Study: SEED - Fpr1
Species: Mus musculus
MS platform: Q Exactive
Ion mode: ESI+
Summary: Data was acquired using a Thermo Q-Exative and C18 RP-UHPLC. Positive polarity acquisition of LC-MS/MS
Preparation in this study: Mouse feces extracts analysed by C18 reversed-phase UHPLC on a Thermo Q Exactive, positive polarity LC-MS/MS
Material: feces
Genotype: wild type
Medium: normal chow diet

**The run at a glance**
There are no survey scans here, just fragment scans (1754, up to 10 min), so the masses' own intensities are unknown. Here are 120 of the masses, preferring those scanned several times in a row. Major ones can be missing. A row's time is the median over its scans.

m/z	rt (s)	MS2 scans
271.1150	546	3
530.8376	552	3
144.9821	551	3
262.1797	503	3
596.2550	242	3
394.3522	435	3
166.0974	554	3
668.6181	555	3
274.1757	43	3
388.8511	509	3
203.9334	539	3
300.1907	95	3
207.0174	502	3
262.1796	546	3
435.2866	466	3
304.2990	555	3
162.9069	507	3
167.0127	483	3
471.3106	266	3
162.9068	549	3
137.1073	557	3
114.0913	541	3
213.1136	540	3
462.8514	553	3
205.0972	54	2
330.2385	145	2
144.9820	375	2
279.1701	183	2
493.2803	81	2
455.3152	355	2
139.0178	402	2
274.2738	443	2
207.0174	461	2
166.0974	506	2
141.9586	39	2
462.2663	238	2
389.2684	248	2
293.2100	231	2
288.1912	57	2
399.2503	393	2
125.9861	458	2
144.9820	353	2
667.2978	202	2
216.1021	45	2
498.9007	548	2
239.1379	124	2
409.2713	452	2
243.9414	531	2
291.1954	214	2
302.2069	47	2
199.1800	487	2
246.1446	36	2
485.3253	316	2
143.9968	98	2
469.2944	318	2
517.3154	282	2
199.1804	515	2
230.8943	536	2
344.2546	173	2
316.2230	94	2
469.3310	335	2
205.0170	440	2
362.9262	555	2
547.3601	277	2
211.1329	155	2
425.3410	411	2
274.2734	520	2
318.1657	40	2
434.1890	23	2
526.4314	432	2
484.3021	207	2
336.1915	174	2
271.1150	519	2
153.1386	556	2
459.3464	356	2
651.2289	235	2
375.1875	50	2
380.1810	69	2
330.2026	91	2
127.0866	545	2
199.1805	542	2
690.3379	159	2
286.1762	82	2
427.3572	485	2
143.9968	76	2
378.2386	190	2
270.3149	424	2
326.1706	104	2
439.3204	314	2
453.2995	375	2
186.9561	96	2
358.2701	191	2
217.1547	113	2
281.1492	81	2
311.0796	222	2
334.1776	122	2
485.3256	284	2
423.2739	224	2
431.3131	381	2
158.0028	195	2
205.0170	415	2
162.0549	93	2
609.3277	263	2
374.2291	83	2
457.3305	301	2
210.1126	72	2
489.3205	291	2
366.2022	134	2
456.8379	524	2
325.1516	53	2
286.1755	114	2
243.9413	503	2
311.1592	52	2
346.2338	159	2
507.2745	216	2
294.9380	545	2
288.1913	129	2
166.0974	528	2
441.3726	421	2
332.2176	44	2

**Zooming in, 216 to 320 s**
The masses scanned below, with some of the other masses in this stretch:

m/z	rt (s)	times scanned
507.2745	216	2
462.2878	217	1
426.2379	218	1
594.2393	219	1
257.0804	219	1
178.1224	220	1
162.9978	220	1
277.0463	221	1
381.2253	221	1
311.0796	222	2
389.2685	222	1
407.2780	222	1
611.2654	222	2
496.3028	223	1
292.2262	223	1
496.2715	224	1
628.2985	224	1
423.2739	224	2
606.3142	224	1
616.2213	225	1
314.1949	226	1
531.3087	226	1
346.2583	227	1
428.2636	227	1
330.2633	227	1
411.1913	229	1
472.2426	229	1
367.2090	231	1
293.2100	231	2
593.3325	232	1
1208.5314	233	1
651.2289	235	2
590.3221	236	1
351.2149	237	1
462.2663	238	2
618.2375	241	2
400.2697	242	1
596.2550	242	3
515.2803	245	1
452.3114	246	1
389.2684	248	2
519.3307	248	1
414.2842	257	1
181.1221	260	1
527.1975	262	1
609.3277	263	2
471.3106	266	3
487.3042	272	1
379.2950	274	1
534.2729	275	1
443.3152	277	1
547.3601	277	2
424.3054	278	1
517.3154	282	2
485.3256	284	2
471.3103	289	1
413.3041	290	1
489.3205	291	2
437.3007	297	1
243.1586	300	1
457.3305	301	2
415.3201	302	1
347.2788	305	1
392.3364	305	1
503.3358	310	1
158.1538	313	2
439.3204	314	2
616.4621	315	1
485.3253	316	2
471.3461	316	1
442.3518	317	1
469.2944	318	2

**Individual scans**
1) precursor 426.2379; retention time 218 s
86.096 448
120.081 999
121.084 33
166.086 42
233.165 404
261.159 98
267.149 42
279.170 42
Peaks explained: 261.159 C15H21N2O2+, 233.165 C14H21N2O+, 120.081 C8H10N+, 86.096 C5H12N+. C24H32N3O4+; most likely C24H31N3O4 as [M+H]+. No structure assigned. (p = 1.00).
Candidates for C24H31N3O4 [M+H]+, with the chance of each:
  Phe-Leu-Phe, CC(C)CC(NC(=O)C(N)Cc1ccccc1)C(=O)NC(Cc1ccccc1)C(=O)O 25%
  Leu-Phe-Phe, CC(C)CC(N)C(=O)NC(Cc1ccccc1)C(=O)NC(Cc1ccccc1)C(=O)O 14%
  Phe-Phe-Leu, CC(C)CC(NC(=O)C(Cc1ccccc1)NC(=O)C(N)Cc1ccccc1)C(=O)O 4%
  Phe-Ile-Phe, CCC(C)C(NC(=O)C(N)Cc1ccccc1)C(=O)NC(Cc1ccccc1)C(=O)O 3%
  not listed 54%

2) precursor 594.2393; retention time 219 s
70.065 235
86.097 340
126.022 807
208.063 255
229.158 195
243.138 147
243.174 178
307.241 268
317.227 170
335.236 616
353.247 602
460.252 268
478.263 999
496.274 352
C26H44NO10S2+; most likely C26H43NO10S2 as [M+H]+. No structure assigned. (p = 0.87). Likely class: Steroids and steroid derivatives.
Candidates for C26H43NO10S2 [M+H]+, with the chance of each:
  CC(CCC(=O)NCCS(=O)(=O)O)C1CCC2C3C(OS(=O)(=O)O)CC4CC(=O)CCC4(C)C3CC(O)C12C (in silico) 8%
  CC(CCC(=O)NCCS(=O)(=O)O)C1CCC2C3C(O)C=C4CC(OS(=O)(=O)O)CCC4(C)C3CC(O)C12C 7%
  CC(CCC(=O)NCCS(=O)(=O)O)C1CCC2C3C(O)CC4CC(=O)CCC4(C)C3CC(OS(=O)(=O)O)C12C (in silico) 6%
  not listed 79%

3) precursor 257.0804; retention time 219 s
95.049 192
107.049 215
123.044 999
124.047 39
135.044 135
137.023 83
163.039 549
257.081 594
Fragments: 163.039 C9H7O3+, 123.044 C7H7O2+, 107.049 C7H7O+, 95.049 C6H7O+. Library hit: Dihydrodaidzein; C15H12O4; [M+H]+; O=C1c2ccc(O)cc2OCC1c1ccc(O)cc1.

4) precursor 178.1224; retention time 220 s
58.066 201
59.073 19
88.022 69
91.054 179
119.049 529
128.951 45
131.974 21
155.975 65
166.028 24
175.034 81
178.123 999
Losses from the precursor: C3H9N to 119.049. Composition C11H16NO+; not identified further. This scan alone may not settle the call. (p = 0.98)

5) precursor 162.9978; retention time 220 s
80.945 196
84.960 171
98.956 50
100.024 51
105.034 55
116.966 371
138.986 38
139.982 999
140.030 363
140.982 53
Likely inorganic or metal-containing ion. (p = 0.80)

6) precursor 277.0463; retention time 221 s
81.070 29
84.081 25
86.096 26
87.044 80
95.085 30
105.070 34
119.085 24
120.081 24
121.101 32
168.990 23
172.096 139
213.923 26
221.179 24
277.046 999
Fragments with one fitting formula: 121.101 C9H13+, 105.070 C8H9+, 95.085 C7H11+, 87.044 C4H7O2+, 81.070 C6H9+.

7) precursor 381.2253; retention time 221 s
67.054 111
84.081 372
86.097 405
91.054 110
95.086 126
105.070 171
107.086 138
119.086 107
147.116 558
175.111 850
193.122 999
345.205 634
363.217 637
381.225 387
Losses from the precursor: 2 H2O to 345.205. Fragments with one fitting formula: 147.116 C11H15+, 107.086 C8H11+, 105.070 C8H9+, 86.097 C5H12N+, 84.081 C5H10N+.

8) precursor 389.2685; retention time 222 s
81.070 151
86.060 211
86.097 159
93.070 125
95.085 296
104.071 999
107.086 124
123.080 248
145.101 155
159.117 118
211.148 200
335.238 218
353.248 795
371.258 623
Losses from the precursor: H2O to 371.258, 2 H2O to 353.248, 3 H2O to 335.238. Fragments with one fitting formula: 123.080 C8H11O+, 104.071 C4H10NO2+, 95.085 C7H11+, 86.097 C5H12N+, 86.060 C4H8NO+.

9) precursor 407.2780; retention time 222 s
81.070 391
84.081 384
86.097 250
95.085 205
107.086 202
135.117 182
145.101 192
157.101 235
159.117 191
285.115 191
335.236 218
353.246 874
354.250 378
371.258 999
Losses from the precursor: 2 H2O to 371.258, 3 H2O to 353.246. Fragments with one fitting formula: 157.101 C12H13+, 95.085 C7H11+, 86.097 C5H12N+, 84.081 C5H10N+, 81.070 C6H9+.

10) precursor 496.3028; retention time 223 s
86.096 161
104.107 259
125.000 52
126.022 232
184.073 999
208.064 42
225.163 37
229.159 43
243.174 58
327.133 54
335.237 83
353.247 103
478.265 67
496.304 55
Likely the lipid PC 15:0 (C23H46NO8P, [M+H]+). (p = 0.74)

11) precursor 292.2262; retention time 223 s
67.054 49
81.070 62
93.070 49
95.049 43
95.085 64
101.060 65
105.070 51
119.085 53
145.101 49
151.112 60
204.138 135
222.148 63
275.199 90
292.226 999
Composition C18H30NO2+; not identified further. (p = 0.96)

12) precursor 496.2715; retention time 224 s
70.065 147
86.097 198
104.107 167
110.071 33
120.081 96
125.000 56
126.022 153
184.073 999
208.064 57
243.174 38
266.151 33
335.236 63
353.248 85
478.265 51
Fragments with one fitting formula: 120.081 C8H10N+, 104.107 C5H14NO+, 86.097 C5H12N+, 70.065 C4H8N+.

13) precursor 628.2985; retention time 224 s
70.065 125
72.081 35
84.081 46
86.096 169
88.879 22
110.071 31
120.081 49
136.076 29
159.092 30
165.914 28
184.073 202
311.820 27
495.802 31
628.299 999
Fragments with one fitting formula: 120.081 C8H10N+, 86.096 C5H12N+, 84.081 C5H10N+, 72.081 C4H10N+, 70.065 C4H8N+. Candidate ion formulas, none certain: C34H43N3NaO7+, score 0.21.

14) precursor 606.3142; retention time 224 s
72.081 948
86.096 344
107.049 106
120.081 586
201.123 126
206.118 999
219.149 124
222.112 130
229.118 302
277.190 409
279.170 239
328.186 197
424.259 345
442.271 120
Fragment formulas: 424.259 C25H34N3O3+, 277.190 C16H25N2O2+, 206.118 C12H16NO2+, 120.081 C8H10N+, 86.096 C5H12N+, 72.081 C4H10N+. Tentative composition C29H44N5O9+. (p = 0.69)

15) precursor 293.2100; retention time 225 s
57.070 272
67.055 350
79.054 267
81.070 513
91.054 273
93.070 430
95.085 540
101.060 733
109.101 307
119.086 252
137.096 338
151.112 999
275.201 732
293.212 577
Composition C18H29O3+; not identified further. (p = 1.00) Likely class: Fatty Acyls.

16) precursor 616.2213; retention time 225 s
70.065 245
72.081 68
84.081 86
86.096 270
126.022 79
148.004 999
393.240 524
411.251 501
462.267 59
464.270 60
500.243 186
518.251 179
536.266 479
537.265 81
Fragments: 536.266 C26H43NNaO7S+, 411.251 C24H36NaO4+, 148.004 C2H7NNaO3S+. C26H43NNaO10S2+; most likely C26H43NO10S2 as [M+Na]+. No structure assigned. (p = 0.96). Likely class: Steroids and steroid derivatives.
Candidates for C26H43NO10S2 [M+Na]+, with the chance of each:
  CC(CCC(=O)NCCS(=O)(=O)O)C1CCC2C3C(=O)CC4CC(OS(=O)(=O)O)CCC4(C)C3CC(O)C12C (in silico) 7%
  CC(CCC(=O)NCCS(=O)(=O)O)C1CCC2C3C(OS(=O)(=O)O)CC4CC(=O)CCC4(C)C3CC(O)C12C (in silico) 4%
  not listed 89%

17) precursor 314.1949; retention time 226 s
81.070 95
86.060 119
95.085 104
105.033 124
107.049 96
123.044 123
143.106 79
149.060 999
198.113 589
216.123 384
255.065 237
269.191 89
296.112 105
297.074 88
Composition C16H28NO5+; not identified further. This scan alone may not settle the call. (p = 0.91)

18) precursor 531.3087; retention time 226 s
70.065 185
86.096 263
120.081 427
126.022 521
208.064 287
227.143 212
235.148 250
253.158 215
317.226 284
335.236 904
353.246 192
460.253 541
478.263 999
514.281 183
[M+NH4]+ of C26H43NO7S; a weak lead is 7-oxo-taurodeoxycholate, CC(CCC(=O)NCCS(=O)(=O)O)C1CCC2C3C(=O)CC4CC(O)CCC4(C)C3CC(O)C12C or something close to it. (p = 0.50).
Candidates for C26H43NO7S [M+NH4]+, with the chance of each:
  7-oxo-taurodeoxycholate, CC(CCC(=O)NCCS(=O)(=O)O)C1CCC2C3C(=O)CC4CC(O)CCC4(C)C3CC(O)C12C 39%
  not listed 61%

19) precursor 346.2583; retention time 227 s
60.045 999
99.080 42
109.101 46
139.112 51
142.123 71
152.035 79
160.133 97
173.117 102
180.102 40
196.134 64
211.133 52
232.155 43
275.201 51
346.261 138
Composition C18H36NO5+; not identified further. This scan alone may not settle the call. (p = 0.94)

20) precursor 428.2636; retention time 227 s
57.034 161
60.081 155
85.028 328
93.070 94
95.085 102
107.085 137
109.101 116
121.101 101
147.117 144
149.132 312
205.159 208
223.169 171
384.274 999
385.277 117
Composition C22H38NO7+; not identified further. This ion alone may not settle the call. (p = 0.91)

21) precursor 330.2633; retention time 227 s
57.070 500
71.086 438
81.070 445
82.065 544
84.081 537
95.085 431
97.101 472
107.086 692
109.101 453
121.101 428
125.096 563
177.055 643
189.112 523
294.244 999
Losses from the precursor: 2 H2O to 294.244. C18H36NO4+; most likely C18H35NO4 as [M+H]+. No structure assigned. (p = 0.82)

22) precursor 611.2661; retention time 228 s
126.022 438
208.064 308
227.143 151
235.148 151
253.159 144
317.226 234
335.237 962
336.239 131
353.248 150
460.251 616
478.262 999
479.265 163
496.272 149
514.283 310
Elutes with scan 2, and the two masses fit one molecule, C26H43NO10S2, as [M+H]+ there and [M+NH4]+ here. That would make the ion C26H47N2O10S2+.

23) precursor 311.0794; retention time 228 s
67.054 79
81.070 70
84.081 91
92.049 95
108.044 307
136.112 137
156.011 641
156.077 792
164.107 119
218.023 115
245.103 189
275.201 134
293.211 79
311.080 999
Formula C12H14N4O4S, ion [M+H]+. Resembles Sulfadimethoxine (COc1cc(NS(=O)(=O)c2ccc(N)cc2)nc(OC)n1) but not peak for peak; possibly an isomer. Ambiguous: Sulfadoxine (COc1ncnc(NS(=O)(=O)c2ccc(N)cc2)c1OC) fits too.

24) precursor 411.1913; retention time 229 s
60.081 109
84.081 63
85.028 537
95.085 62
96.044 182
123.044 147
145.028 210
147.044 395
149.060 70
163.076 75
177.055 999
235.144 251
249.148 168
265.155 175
Assigned ions: 177.055 C10H9O3+, 147.044 C9H7O2+, 85.028 C4H5O2+. C23H27N2O5+; most likely C23H26N2O5 as [M+H]+. No structure assigned. (p = 0.96).
Candidates for C23H26N2O5 [M+H]+, with the chance of each:
  COc1cc(C=CC(=O)NCCCCNC(=O)C=Cc2ccc(O)cc2)ccc1O 46%
  Coumaroyl feruloylputrescine, COc1cc(C=CC(=O)N(CCCCN)C(=O)C=Cc2ccc(O)cc2)ccc1O 7%
  not listed 47%

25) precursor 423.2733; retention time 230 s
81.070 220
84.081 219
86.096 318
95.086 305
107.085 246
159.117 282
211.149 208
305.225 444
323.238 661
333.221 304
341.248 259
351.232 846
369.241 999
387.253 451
Losses from the precursor: 2 H2O to 387.253, 3 H2O to 369.241. Fragments with one fitting formula: 159.117 C12H15+, 107.085 C8H11+, 95.086 C7H11+, 86.096 C5H12N+, 81.070 C6H9+.

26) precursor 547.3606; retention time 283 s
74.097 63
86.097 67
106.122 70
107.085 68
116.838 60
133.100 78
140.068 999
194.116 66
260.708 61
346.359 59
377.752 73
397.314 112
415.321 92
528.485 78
Fragments with one fitting formula: 107.085 C8H11+, 74.097 C4H12N+.

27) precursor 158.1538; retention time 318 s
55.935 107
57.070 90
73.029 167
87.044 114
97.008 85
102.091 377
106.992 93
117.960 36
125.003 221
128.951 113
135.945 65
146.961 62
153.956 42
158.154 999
Losses from the precursor: C4H8 to 102.091. C9H20NO+; most likely C9H19NO as [M+H]+. No structure assigned.

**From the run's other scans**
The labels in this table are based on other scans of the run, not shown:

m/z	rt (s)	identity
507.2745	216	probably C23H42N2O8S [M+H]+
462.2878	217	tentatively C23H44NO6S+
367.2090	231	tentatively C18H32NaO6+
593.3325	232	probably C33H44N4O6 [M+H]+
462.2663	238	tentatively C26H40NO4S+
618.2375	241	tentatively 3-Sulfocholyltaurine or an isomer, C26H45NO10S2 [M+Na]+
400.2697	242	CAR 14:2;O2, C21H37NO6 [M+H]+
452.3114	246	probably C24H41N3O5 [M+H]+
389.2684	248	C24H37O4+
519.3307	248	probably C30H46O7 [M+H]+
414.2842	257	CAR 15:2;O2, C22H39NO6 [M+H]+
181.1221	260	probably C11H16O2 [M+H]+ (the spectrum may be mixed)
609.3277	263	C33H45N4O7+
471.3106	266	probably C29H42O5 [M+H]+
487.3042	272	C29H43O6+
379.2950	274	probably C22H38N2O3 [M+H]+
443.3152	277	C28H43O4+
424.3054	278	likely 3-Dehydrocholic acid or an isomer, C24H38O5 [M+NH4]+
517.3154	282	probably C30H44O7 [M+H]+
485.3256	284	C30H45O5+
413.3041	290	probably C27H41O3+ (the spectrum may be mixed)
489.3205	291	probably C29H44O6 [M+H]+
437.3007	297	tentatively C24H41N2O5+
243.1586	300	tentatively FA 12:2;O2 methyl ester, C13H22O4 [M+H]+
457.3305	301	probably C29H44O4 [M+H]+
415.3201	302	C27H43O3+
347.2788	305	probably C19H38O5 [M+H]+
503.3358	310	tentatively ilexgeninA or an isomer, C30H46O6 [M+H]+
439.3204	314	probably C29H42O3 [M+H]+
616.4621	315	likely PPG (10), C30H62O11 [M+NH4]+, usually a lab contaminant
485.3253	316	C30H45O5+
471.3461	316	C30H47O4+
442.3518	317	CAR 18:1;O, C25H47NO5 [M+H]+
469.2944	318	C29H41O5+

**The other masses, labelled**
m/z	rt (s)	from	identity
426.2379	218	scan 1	probably C24H31N3O4 [M+H]+
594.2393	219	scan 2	probably C26H43NO10S2 [M+H]+
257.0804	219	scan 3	putatively Dihydrodaidzein, C15H12O4 [M+H]+
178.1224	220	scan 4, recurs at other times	probably C11H16NO+ (perhaps background, or a peak's tail)
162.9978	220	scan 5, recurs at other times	probably an inorganic or metal-containing ion (perhaps background, or a peak's tail)
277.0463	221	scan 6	no label
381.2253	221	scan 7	no label
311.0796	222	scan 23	tentatively Sulfadimethoxine or an isomer, C12H14N4O4S [M+H]+, often an added standard
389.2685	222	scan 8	no label
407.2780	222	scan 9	no label
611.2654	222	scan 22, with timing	probably [M+NH4]+ of the molecule that gives 594.2393 (C26H43NO10S2)
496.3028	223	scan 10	likely PC 15:0, C23H46NO8P [M+H]+
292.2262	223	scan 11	C18H30NO2+
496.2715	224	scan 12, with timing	probably [M+H-H2O]+ of the molecule that gives 531.3087 (tentatively 7-oxo-taurodeoxycholate or an isomer)
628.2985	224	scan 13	no label
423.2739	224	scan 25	no label
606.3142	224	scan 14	tentatively C29H44N5O9+
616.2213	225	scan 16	probably C26H43NO10S2 [M+Na]+
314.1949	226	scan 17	probably C16H28NO5+
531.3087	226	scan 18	tentatively 7-oxo-taurodeoxycholate or an isomer, C26H43NO7S [M+NH4]+
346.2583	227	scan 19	probably C18H36NO5+
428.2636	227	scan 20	probably C22H38NO7+
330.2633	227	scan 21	probably C18H35NO4 [M+H]+
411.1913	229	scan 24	probably C23H26N2O5 [M+H]+
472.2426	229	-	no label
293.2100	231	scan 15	C18H29O3+
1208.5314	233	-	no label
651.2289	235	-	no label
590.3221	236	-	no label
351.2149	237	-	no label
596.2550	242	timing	probably [M+H]+ of the molecule that gives 618.2375 (tentatively 3-Sulfocholyltaurine or an isomer)
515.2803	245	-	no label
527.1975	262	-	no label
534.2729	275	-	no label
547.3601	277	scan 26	no label
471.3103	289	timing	probably [M+H-H2O]+ of the molecule that gives 489.3205 (C29H44O6)
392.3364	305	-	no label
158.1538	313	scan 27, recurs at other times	probably C9H19NO [M+H]+ (perhaps background, or a peak's tail)

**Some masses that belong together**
- At 219 s, 2 masses probably come from one molecule, C26H43NO10S2: 594.2393 [M+H]+ and 611.2654 [M+NH4]+.
- At 226 s, 2 masses probably come from one molecule, tentatively 7-oxo-taurodeoxycholate or an isomer (C26H43NO7S): 531.3087 [M+NH4]+ and 496.2715 [M+H-H2O]+.
- At 241 s, 2 masses probably come from one molecule, tentatively 3-Sulfocholyltaurine or an isomer (C26H45NO10S2): 618.2375 [M+Na]+ and 596.2550 [M+H]+.
- At 291 s, 2 masses probably come from one molecule, C29H44O6: 489.3205 [M+H]+ and 471.3103 [M+H-H2O]+.